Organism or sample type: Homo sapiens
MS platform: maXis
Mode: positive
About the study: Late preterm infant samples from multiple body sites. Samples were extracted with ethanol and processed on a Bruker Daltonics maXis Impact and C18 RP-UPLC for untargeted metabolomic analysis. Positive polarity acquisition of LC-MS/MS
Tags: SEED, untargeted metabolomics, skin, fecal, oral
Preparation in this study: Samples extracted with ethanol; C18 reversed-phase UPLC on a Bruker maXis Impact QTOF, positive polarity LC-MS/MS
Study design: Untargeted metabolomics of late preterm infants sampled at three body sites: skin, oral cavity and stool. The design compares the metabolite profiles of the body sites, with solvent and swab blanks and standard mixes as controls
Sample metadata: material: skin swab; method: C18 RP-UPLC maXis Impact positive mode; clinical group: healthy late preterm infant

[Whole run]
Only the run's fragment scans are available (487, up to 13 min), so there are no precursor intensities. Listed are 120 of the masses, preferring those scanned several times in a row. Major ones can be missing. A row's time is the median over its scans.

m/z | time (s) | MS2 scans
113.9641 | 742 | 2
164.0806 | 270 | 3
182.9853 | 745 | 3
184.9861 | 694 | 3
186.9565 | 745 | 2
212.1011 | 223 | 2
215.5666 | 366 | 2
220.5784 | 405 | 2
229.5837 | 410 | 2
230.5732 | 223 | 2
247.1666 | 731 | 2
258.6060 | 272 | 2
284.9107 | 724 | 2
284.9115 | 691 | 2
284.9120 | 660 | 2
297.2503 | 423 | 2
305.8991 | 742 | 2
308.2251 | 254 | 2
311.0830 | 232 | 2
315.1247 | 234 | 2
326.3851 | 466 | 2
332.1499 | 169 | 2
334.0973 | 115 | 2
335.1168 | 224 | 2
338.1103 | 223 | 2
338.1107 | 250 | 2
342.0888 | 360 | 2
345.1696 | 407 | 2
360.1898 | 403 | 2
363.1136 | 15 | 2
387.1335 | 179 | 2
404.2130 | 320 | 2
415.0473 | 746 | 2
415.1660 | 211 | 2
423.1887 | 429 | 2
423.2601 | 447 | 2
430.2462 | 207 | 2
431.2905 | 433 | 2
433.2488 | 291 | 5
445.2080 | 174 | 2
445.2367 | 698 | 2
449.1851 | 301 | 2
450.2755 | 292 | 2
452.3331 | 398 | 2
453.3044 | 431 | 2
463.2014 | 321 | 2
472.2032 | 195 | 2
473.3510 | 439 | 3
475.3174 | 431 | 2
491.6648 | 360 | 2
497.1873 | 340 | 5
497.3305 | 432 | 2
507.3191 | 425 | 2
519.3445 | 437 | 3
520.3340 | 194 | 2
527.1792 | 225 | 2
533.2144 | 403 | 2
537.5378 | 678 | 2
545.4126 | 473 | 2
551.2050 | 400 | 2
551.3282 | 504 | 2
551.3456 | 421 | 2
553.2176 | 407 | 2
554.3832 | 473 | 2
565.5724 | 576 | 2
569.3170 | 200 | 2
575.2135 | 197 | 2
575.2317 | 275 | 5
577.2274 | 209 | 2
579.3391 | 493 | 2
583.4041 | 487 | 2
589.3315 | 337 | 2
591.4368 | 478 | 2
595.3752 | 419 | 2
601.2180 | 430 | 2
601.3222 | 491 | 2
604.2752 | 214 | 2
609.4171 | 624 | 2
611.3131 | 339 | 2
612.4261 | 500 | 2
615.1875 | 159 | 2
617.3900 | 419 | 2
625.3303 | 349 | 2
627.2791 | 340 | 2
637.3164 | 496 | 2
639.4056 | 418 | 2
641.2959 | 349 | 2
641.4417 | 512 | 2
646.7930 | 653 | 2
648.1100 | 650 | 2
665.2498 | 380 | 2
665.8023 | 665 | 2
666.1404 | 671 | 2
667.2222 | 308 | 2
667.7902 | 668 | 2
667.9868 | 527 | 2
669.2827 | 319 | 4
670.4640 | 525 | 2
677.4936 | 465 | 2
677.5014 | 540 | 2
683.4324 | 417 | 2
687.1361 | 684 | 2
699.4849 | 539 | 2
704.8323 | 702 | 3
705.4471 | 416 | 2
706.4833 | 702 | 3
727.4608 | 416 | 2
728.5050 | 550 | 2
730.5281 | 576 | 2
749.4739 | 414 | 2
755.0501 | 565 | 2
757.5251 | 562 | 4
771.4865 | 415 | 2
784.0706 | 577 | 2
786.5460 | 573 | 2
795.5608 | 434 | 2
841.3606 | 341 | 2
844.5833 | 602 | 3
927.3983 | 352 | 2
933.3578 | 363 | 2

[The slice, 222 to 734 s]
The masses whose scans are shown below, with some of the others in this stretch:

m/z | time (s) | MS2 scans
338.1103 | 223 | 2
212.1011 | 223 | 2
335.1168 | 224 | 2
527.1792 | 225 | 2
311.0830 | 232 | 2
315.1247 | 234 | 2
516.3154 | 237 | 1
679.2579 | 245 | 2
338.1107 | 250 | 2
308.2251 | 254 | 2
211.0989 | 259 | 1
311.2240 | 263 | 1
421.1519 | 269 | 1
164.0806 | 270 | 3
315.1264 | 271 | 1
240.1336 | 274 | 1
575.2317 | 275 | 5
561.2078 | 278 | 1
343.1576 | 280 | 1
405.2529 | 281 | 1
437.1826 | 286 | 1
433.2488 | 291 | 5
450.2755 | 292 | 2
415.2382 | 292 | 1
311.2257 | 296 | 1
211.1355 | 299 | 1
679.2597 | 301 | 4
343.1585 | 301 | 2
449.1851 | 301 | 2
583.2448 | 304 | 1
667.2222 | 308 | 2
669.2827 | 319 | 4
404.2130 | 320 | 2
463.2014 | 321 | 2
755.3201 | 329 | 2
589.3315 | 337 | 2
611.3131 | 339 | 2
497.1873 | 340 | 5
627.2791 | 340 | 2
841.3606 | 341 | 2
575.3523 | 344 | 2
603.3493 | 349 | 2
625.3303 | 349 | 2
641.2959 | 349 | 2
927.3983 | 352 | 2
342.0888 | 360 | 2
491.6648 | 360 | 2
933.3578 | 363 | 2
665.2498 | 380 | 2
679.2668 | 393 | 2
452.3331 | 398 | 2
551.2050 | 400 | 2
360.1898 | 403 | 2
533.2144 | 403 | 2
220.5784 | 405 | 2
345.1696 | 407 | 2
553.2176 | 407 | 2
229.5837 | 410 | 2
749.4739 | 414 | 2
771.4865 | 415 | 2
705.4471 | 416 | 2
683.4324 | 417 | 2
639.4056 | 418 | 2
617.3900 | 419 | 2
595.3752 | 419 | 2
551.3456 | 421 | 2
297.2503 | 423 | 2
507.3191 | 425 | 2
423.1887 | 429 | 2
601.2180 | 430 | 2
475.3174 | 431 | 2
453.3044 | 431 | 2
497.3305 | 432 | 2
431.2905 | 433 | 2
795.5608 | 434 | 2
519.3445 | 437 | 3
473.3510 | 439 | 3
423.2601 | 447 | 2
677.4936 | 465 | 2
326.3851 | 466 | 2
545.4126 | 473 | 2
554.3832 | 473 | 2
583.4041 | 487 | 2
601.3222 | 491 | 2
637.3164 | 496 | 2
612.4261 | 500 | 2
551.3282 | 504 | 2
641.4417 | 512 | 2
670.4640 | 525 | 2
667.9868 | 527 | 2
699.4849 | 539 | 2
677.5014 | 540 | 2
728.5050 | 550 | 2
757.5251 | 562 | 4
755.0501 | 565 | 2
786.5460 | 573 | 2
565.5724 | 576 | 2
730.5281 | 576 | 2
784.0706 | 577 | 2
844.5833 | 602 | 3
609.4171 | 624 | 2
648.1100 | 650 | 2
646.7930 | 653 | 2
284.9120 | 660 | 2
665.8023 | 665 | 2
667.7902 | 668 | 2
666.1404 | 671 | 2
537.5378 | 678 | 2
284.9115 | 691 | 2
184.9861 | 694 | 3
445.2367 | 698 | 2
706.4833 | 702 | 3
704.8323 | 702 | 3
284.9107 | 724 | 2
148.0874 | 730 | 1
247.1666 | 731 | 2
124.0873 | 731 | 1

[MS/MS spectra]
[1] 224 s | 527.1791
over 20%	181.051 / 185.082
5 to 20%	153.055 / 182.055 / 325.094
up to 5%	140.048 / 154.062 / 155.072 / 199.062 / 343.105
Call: [M+H]+ of C24H30O13; a weak lead is COc1cc(C(=O)OCC2OC(Oc3cc(OC)c(OC)c(OC)c3)C(O)C(O)C2O)cc(OC)c1O or something close to it. Class: Tannins.
Candidates for C24H30O13 [M+H]+, with the chance of each:
- COc1cc(C(=O)OCC2OC(Oc3cc(OC)c(OC)c(OC)c3)C(O)C(O)C2O)cc(OC)c1O 0.12
- COc1cc(OC)c(OC2OC(COC(=O)c3cc(OC)c(O)c(OC)c3)C(O)C(O)C2O)c(OC)c1 (in silico) 0.04
- other 0.84
Peak formulas, by exact mass:
- 153.055 = C8H9O3+
- 181.051 = C9H9O4+
- 185.082 = C9H13O4+
- 325.094 = C15H17O8+

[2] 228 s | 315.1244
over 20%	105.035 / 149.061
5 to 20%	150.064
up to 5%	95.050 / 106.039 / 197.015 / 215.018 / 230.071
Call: [M+H]+ of C18H18O5; probably Diethylene glycol dibenzoate, O=C(OCCOCCOC(=O)c1ccccc1)c1ccccc1 or a near isomer.
Candidates for C18H18O5 [M+H]+, with the chance of each:
- Diethylene glycol dibenzoate, O=C(OCCOCCOC(=O)c1ccccc1)c1ccccc1 0.48
- other 0.52
Peak formulas, by exact mass:
- 105.035 = C7H5O+
- 149.061 = C9H9O2+ loss of C9H10O3

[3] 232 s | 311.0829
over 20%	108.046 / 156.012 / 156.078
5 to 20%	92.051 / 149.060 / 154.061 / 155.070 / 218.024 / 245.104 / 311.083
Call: [M+H]+ of C12H14N4O4S, probably Sulfadimethoxine, COc1cc(NS(=O)(=O)c2ccc(N)cc2)nc(OC)n1. Class: Benzene and substituted derivatives.
Candidates for C12H14N4O4S [M+H]+, with the chance of each:
- Sulfadimethoxine, COc1cc(NS(=O)(=O)c2ccc(N)cc2)nc(OC)n1 0.79
- sulphamoprine, COc1cc(OC)nc(NS(=O)(=O)c2ccc(N)cc2)n1 0.09
- Sulfadoxine, COc1ncnc(NS(=O)(=O)c2ccc(N)cc2)c1OC 0.05
- other 0.07
Peak formulas, by exact mass:
- 92.051 = C6H6N+
- 108.046 = C6H6NO+
- 149.060 = C9H9O2+ loss of C3H6N4O2S
- 154.061 = C6H8N3O2+ loss of C6H7NO2S
- 155.070 = C8H11O3+ loss of C4H4N4OS
- 156.012 = C6H6NO2S+ loss of C6H9N3O2
- 156.078 = C6H10N3O2+ loss of C6H5NO2S
- 218.024 = C6H8N3O4S+ loss of C6H7N
- 245.104 = C12H13N4O2+ loss of H2O2S
- 311.083 = C12H15N4O4S+ precursor

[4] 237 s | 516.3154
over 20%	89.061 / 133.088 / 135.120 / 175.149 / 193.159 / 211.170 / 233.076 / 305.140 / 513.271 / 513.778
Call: Best ion formula, uncertain: C26H46NO9+. This scan alone may not settle the call.
Peak formulas, by exact mass:
- 89.061 = C4H9O2+
- 133.088 = C6H13O3+
- 175.149 = C13H19+
- 193.159 = C13H21O+
- 211.170 = C13H23O2+

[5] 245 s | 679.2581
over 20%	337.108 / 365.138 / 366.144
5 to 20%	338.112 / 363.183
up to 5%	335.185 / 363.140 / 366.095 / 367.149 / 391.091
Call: Ranked ion formulas (unconfirmed): C33H43O15+, score 0.33; C31H44NaO15+, score 0.08.

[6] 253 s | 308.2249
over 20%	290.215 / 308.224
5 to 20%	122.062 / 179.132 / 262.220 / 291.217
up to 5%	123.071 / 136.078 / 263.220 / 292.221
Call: Ion C18H30NO3+, likely [M+H]+ of C18H29NO3; structure open. This scan alone may not settle the call.
Peak formulas, by exact mass:
- 122.062 = C7H8NO+ loss of C11H22O2
- 136.078 = C8H10NO+ loss of C10H20O2
- 262.220 = C17H28NO+ loss of CH2O2
- 290.215 = C18H28NO2+ loss of H2O
- 308.224 = C18H30NO3+ precursor

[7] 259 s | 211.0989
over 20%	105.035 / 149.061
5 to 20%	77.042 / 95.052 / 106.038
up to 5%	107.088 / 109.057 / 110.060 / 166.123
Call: [M+H]+ of C11H14O4, probably 2-(2-Hydroxyethoxy)ethyl benzoate, O=C(OCCOCCO)c1ccccc1. Class: Benzene and substituted derivatives.
Candidates for C11H14O4 [M+H]+, with the chance of each:
- 2-(2-Hydroxyethoxy)ethyl benzoate, O=C(OCCOCCO)c1ccccc1 0.74
- other 0.26
Peak formulas, by exact mass:
- 105.035 = C7H5O+ benzoyl
- 149.061 = C9H9O2+ loss of C2H6O2

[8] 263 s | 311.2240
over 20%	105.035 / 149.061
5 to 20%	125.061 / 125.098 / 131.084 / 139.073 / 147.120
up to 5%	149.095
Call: Best ion formula, uncertain: C18H31O4+.
Peak formulas, by exact mass:
- 105.035 = C7H5O+
- 125.061 = C7H9O2+ loss of C11H22O2
- 125.098 = C8H13O+ loss of C10H18O3
- 131.084 = C10H11+
- 149.061 = C9H9O2+
- 149.095 = C10H13O+ loss of C8H18O3

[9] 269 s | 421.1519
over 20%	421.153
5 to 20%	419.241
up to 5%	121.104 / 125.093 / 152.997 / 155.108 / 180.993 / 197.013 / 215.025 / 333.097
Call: Best ion formula, uncertain: C19H26NaO9+. This scan alone may not settle the call.

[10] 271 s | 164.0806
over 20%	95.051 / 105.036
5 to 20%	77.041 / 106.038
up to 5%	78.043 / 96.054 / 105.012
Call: Best ion formula, uncertain: C10H11O2+. The selected precursor is its M+1 isotope peak.

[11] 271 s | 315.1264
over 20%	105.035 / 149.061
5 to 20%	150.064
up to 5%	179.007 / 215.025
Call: [M+H]+ of C18H18O5; probably Diethylene glycol dibenzoate, O=C(OCCOCCOC(=O)c1ccccc1)c1ccccc1 or a near isomer.
Candidates for C18H18O5 [M+H]+, with the chance of each:
- Diethylene glycol dibenzoate, O=C(OCCOCCOC(=O)c1ccccc1)c1ccccc1 0.48
- other 0.52
Peak formulas, by exact mass:
- 105.035 = C7H5O+
- 149.061 = C9H9O2+ loss of C9H10O3

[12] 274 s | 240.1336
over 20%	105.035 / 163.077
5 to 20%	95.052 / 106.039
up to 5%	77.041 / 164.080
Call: Ranked ion formulas (unconfirmed): C11H18N3O3+, score 0.65. Top candidate: [M+H]+ of C11H17N3O3. If C11H18N3O3+: assigned product ions: 163.077 C10H11O2+, 105.035 C7H5O+.

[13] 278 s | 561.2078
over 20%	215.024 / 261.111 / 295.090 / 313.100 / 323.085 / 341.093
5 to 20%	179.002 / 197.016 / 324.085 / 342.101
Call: Ranked ion formulas (unconfirmed): C27H33N2O11+, score 0.40.

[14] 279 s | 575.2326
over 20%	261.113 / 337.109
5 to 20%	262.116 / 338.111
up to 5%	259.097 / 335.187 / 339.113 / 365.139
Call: Best ion formula, uncertain: C31H36NaO9+.

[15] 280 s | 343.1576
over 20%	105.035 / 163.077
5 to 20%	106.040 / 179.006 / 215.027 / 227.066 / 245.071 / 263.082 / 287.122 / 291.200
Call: [M+H]+ of C20H22O5; a weak lead is Di(propylene glycol) dibenzoate, CC(COCC(C)OC(=O)c1ccccc1)OC(=O)c1ccccc1 or something close to it. This scan alone may not settle the call.
Candidates for C20H22O5 [M+H]+, with the chance of each:
- Di(propylene glycol) dibenzoate, CC(COCC(C)OC(=O)c1ccccc1)OC(=O)c1ccccc1 0.38
- 2-(2-benzoyloxypropoxy)propyl benzoate, CC(COC(=O)c1ccccc1)OCC(C)OC(=O)c1ccccc1 0.21
- 3-(3-benzoyloxypropoxy)propyl benzoate, O=C(OCCCOCCCOC(=O)c1ccccc1)c1ccccc1 0.11
- 3-(2-benzoyloxypropoxy)propyl benzoate, CC(COCCCOC(=O)c1ccccc1)OC(=O)c1ccccc1 0.03
- other 0.27
Peak formulas, by exact mass:
- 105.035 = C7H5O+
- 163.077 = C10H11O2+ loss of C10H12O3

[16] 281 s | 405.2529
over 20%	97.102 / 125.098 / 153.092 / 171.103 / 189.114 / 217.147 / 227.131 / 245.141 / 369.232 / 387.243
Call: Best ion formula, uncertain: C20H37O8+.
Peak formulas, by exact mass:
- 97.102 = C7H13+
- 125.098 = C8H13O+
- 153.092 = C9H13O2+
- 171.103 = C9H15O3+
- 189.114 = C9H17O4+
- 245.141 = C12H21O5+ loss of C8H16O3
- 369.232 = C20H33O6+ loss of 2 H2O
- 387.243 = C20H35O7+ loss of H2O

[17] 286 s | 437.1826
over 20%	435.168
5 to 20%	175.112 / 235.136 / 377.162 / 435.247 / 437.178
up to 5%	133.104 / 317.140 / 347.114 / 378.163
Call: Best ion formula, uncertain: C20H30NaO9+. This scan alone may not settle the call. Some main peaks are unassigned, so the spectrum may be mixed.

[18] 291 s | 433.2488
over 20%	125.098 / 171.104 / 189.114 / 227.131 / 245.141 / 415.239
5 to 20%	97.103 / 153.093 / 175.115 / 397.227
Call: Best ion formula, uncertain: C21H37O9+. This scan alone may not settle the call.
Peak formulas, by exact mass:
- 97.103 = C7H13+
- 125.098 = C8H13O+
- 153.093 = C9H13O2+
- 189.114 = C9H17O4+
- 245.141 = C12H21O5+ loss of C9H16O4
- 397.227 = C21H33O7+ loss of 2 H2O

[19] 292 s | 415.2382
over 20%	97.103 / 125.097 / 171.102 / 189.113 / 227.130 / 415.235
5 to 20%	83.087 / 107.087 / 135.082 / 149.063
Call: Best ion formula, uncertain: C21H35O8+.
Peak formulas, by exact mass:
- 83.087 = C6H11+
- 97.103 = C7H13+
- 107.087 = C8H11+
- 125.097 = C8H13O+
- 135.082 = C9H11O+
- 171.102 = C9H15O3+
- 189.113 = C9H17O4+
- 227.130 = C12H19O4+ loss of C9H16O4
- 415.235 = C21H35O8+ precursor

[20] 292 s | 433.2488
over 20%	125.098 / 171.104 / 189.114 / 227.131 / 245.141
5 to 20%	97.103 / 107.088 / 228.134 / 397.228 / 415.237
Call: Best ion formula, uncertain: C21H37O9+.
Peak formulas, by exact mass:
- 97.103 = C7H13+
- 107.088 = C8H11+
- 125.098 = C8H13O+
- 171.104 = C9H15O3+
- 189.114 = C9H17O4+
- 227.131 = C12H19O4+
- 245.141 = C12H21O5+ loss of C9H16O4
- 415.237 = C21H35O8+ loss of H2O

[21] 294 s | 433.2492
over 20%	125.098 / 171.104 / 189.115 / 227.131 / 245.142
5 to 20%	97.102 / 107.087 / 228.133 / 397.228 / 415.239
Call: Best ion formula, uncertain: C21H37O9+.
Peak formulas, by exact mass:
- 97.102 = C7H13+
- 107.087 = C8H11+
- 125.098 = C8H13O+
- 227.131 = C12H19O4+
- 245.142 = C12H21O5+ loss of C9H16O4
- 397.228 = C21H33O7+ loss of 2 H2O

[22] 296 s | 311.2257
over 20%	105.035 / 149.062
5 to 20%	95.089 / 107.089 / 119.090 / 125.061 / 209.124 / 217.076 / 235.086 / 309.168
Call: Ion formula C18H31O4+; adduct and structure open. This scan alone may not settle the call.
Peak formulas, by exact mass:
- 105.035 = C7H5O+
- 125.061 = C7H9O2+ loss of C11H22O2
- 149.062 = C9H9O2+

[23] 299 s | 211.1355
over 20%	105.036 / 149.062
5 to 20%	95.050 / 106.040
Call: Ion formula C12H19O3+; adduct and structure open. This scan alone may not settle the call. Some main peaks are unassigned, so the spectrum may be mixed.

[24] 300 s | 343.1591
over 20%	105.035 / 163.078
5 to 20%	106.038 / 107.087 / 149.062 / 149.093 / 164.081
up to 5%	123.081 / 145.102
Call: Best ion formula, uncertain: C20H24ClN2O+. This scan alone may not settle the call.
Peak formulas, by exact mass:
- 105.035 = C7H5O+
- 107.087 = C8H11+
- 123.081 = C8H11O+
- 145.102 = C11H13+ loss of C9H11ClN2O

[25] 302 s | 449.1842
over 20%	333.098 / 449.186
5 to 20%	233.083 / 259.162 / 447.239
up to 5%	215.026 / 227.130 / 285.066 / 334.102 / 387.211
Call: Ranked ion formulas (unconfirmed): C22H30N2O6P+, score 0.09.

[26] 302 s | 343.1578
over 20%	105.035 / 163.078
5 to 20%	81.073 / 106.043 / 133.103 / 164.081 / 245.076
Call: Ion formula C20H23O5+; adduct and structure open. This scan alone may not settle the call. Some main peaks are unassigned, so the spectrum may be mixed.

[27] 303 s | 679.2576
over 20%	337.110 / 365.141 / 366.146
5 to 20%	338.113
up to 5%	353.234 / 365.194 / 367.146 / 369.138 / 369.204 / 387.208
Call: Ranked ion formulas (unconfirmed): C33H43O15+, score 0.38.

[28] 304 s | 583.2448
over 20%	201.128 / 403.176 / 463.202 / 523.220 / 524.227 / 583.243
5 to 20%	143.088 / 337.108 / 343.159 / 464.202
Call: Best ion formula, uncertain: C28H39O13+. This scan alone may not settle the call.
Peak formulas, by exact mass:
- 201.128 = C14H17O+
- 403.176 = C22H27O7+ loss of C6H12O6
- 463.202 = C24H31O9+ loss of C4H8O4
- 523.220 = C26H35O11+ loss of C2H4O2
- 583.243 = C28H39O13+ precursor

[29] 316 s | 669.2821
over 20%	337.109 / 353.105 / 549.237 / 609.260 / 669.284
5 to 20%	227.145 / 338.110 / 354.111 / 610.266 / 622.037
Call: Neutral losses: C2H4O2 to 609.260.

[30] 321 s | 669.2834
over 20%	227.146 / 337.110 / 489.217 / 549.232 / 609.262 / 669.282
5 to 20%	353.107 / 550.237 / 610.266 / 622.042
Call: Neutral losses: C2H4O2 to 609.262, C6H12O6 to 489.217.

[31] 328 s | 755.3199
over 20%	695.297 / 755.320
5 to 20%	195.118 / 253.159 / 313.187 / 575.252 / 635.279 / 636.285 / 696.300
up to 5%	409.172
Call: Ranked ion formulas (unconfirmed): C30H51N4O18+, score 0.12. Neutral losses: C2H4O2 to 695.297, C6H12O6 to 575.252.

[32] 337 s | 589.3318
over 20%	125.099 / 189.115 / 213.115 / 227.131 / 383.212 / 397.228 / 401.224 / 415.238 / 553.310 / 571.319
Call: Neutral losses: H2O to 571.319, 2 H2O to 553.310.

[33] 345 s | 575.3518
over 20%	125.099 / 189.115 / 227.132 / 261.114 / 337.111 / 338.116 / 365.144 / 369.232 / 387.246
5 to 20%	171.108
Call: Ranked ion formulas (unconfirmed): C32H51N2O5S+, score 0.16.

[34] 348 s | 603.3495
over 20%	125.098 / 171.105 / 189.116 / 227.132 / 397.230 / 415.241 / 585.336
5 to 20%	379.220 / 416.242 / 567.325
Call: Neutral losses: H2O to 585.336, 2 H2O to 567.325. Fragments with one fitting formula: 125.098 C8H13O+.

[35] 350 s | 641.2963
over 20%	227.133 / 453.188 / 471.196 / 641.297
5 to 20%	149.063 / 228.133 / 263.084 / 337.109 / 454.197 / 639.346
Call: Best ion formula, uncertain: C30H50KO12+.
Peak formulas, by exact mass:
- 453.188 = C21H34KO8+ loss of C9H16O4
- 471.196 = C21H36KO9+ loss of C9H14O3
- 641.297 = C30H50KO12+ precursor

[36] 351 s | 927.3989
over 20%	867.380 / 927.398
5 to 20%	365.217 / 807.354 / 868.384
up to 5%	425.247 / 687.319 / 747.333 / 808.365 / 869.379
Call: Neutral losses: C2H4O2 to 867.380, C6H12O6 to 747.333.

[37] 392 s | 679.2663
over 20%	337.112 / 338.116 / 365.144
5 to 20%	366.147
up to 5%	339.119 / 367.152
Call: Ranked ion formulas (unconfirmed): C33H43O15+, score 0.09.

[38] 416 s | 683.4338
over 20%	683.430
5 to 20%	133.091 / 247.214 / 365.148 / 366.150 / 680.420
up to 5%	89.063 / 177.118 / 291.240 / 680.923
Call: Best ion formula, uncertain: C35H64NaO11+. This scan alone may not settle the call.

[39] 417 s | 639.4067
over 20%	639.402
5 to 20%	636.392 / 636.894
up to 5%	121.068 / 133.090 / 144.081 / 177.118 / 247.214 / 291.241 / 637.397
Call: Best ion formula, uncertain: C33H60NaO10+. This scan alone may not settle the call.

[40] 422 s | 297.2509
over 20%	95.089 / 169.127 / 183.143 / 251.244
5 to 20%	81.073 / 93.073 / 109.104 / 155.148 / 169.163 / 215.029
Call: Neutral losses: CH2O2 to 251.244.

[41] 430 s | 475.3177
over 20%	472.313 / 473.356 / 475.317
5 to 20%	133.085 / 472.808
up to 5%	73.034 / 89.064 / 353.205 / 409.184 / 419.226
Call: Best ion formula, uncertain: C27H43N2O5+. This spectrum alone may not be enough to confirm it. Some main peaks are unassigned, so the spectrum may be mixed.

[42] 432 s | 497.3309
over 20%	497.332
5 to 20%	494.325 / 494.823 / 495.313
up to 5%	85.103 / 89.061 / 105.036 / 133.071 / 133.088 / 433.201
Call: Fragments with one fitting formula: 89.061 C4H9O2+, 85.103 C6H13+. Often a marker: 89.061 (polyethylene glycol unit); isomers are possible.

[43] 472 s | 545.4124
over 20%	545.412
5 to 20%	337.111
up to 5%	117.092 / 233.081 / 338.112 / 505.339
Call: Best ion formula, uncertain: C32H58NaO5+. Another ion of the same compound would help confirm this.

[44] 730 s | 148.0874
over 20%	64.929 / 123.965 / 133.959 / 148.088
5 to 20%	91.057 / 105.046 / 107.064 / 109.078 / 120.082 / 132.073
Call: Best ion formula, uncertain: C8H10N3+. Possibly formed in the source. Some main peaks are unassigned, so the spectrum may be mixed.

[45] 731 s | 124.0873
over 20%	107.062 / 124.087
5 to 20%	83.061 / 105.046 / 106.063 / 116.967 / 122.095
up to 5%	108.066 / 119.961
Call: Ion formula C6H10N3+; adduct and structure open. This scan alone may not settle the call.
Peak formulas, by exact mass:
- 83.061 = C4H7N2+ loss of C2H3N
- 107.062 = C6H7N2+ loss of NH3
- 124.087 = C6H10N3+ precursor

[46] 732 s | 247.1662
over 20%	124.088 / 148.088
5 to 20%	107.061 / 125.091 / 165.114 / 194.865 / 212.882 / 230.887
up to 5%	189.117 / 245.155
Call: Best ion formula, uncertain: C12H19N6+.
Peak formulas, by exact mass:
- 107.061 = C6H7N2+ loss of C6H12N4
- 124.088 = C6H10N3+ loss of C6H9N3
- 148.088 = C8H10N3+ loss of C4H9N3
- 165.114 = C8H13N4+ loss of C4H6N2

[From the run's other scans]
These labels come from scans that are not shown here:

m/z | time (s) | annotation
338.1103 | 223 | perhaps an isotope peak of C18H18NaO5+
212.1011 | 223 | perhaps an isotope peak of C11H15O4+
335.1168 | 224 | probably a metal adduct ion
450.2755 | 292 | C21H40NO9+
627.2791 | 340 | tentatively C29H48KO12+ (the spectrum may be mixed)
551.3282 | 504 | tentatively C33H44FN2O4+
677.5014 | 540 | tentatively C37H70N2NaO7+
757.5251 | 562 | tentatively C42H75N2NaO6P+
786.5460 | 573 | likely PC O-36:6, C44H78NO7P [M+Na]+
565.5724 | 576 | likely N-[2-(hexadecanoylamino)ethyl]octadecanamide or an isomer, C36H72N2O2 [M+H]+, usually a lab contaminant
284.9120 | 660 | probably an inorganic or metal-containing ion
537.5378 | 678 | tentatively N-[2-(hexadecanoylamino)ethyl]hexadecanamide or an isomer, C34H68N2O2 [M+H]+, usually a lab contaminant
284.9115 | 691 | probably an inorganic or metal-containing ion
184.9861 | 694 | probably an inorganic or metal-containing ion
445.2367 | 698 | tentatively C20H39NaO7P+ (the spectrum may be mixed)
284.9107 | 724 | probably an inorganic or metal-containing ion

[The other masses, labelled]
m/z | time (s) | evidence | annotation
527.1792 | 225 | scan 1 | tentatively COc1cc(C(=O)OCC2OC(Oc3cc(OC)c(OC)c(OC)c3)C(O)C(O)C2O)cc(OC)c1O or an isomer, C24H30O13 [M+H]+
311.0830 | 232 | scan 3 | likely Sulfadimethoxine, C12H14N4O4S [M+H]+, often an added standard
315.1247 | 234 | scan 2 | likely Diethylene glycol dibenzoate or an isomer, C18H18O5 [M+H]+, usually a lab contaminant
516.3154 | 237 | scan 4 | tentatively C26H46NO9+
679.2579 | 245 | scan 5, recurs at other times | unlabelled (perhaps background, or a peak's tail)
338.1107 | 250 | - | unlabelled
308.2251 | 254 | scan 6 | probably C18H29NO3 [M+H]+
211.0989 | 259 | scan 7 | likely 2-(2-Hydroxyethoxy)ethyl benzoate, C11H14O4 [M+H]+, usually a lab contaminant
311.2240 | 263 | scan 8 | tentatively C18H31O4+
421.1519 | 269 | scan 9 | tentatively C19H26NaO9+
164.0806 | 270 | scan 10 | perhaps an isotope peak of C10H11O2+
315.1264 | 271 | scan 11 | likely Diethylene glycol dibenzoate or an isomer, C18H18O5 [M+H]+, usually a lab contaminant
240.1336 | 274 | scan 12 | unlabelled
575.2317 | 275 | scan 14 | tentatively C31H36NaO9+
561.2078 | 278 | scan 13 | unlabelled
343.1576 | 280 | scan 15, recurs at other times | tentatively Di(propylene glycol) dibenzoate or an isomer, C20H22O5 [M+H]+, usually a lab contaminant (perhaps background, or a peak's tail)
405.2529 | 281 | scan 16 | tentatively C20H37O8+
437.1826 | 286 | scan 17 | tentatively C20H30NaO9+ (the spectrum may be mixed)
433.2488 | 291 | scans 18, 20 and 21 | tentatively C21H37O9+
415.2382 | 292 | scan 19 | tentatively C21H35O8+
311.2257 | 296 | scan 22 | probably C18H31O4+
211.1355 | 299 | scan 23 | probably C12H19O3+ (the spectrum may be mixed)
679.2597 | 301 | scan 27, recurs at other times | unlabelled (perhaps background, or a peak's tail)
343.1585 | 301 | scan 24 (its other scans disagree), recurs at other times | tentatively C20H24ClN2O+ (perhaps background, or a peak's tail)
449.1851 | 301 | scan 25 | unlabelled
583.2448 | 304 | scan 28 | tentatively C28H39O13+
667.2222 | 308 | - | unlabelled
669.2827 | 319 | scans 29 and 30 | unlabelled
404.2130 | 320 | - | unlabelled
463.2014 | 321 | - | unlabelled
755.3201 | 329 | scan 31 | unlabelled
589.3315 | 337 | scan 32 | unlabelled
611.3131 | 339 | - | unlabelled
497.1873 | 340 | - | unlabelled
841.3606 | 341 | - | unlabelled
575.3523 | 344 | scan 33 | unlabelled
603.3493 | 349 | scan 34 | unlabelled
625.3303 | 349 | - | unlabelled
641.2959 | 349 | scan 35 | tentatively C30H50KO12+
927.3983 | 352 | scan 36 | unlabelled
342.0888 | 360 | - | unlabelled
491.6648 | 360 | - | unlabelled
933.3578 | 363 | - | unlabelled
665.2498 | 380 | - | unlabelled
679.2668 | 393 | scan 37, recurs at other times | unlabelled (perhaps background, or a peak's tail)
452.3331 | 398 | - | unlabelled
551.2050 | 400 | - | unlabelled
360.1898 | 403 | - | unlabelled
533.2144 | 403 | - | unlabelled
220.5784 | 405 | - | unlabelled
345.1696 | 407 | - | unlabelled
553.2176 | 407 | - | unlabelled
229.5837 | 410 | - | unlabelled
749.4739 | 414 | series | likely an ethoxylated polymer, one of a series 44.026 Da apart in neutral mass
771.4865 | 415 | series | likely an ethoxylated polymer, one of a series 44.026 Da apart in neutral mass
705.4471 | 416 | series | likely an ethoxylated polymer, one of a series 44.026 Da apart in neutral mass
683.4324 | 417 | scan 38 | tentatively C35H64NaO11+, in a PEG-type series, so probably a contaminant
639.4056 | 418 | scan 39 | tentatively C33H60NaO10+, in a PEG-type series, so probably a contaminant
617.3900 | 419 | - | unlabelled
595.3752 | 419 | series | likely an ethoxylated polymer, one of a series 44.026 Da apart in neutral mass
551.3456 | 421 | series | likely an ethoxylated polymer, one of a series 44.026 Da apart in neutral mass
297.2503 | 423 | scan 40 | unlabelled
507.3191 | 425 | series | likely an ethoxylated polymer, one of a series 44.026 Da apart in neutral mass
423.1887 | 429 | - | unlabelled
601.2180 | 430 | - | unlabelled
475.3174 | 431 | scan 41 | tentatively C27H43N2O5+ (the spectrum may be mixed)
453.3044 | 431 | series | likely an ethoxylated polymer, one of a series 44.026 Da apart in neutral mass
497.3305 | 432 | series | likely an ethoxylated polymer, one of a series 44.026 Da apart in neutral mass
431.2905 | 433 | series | likely an ethoxylated polymer, one of a series 44.026 Da apart in neutral mass
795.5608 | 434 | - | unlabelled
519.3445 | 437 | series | likely an ethoxylated polymer, one of a series 44.026 Da apart in neutral mass
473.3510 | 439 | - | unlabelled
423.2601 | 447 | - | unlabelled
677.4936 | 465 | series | likely an ethoxylated polymer, one of a series 44.026 Da apart in neutral mass
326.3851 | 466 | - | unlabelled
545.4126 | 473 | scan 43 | tentatively C32H58NaO5+, in a PEG-type series, so probably a contaminant
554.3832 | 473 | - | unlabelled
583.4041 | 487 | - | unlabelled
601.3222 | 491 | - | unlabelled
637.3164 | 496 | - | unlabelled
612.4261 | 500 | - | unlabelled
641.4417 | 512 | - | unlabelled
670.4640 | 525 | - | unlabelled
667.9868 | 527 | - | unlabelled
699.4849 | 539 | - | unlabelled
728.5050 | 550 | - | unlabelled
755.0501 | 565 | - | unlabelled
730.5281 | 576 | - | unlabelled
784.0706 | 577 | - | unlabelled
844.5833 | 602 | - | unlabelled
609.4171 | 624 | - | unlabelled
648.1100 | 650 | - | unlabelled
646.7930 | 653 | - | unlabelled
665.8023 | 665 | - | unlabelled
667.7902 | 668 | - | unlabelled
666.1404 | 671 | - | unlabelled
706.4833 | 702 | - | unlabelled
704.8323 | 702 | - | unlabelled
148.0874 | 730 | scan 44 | tentatively C8H10N3+ (the spectrum may be mixed)
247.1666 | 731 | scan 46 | tentatively C12H19N6+
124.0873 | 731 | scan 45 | probably C6H10N3+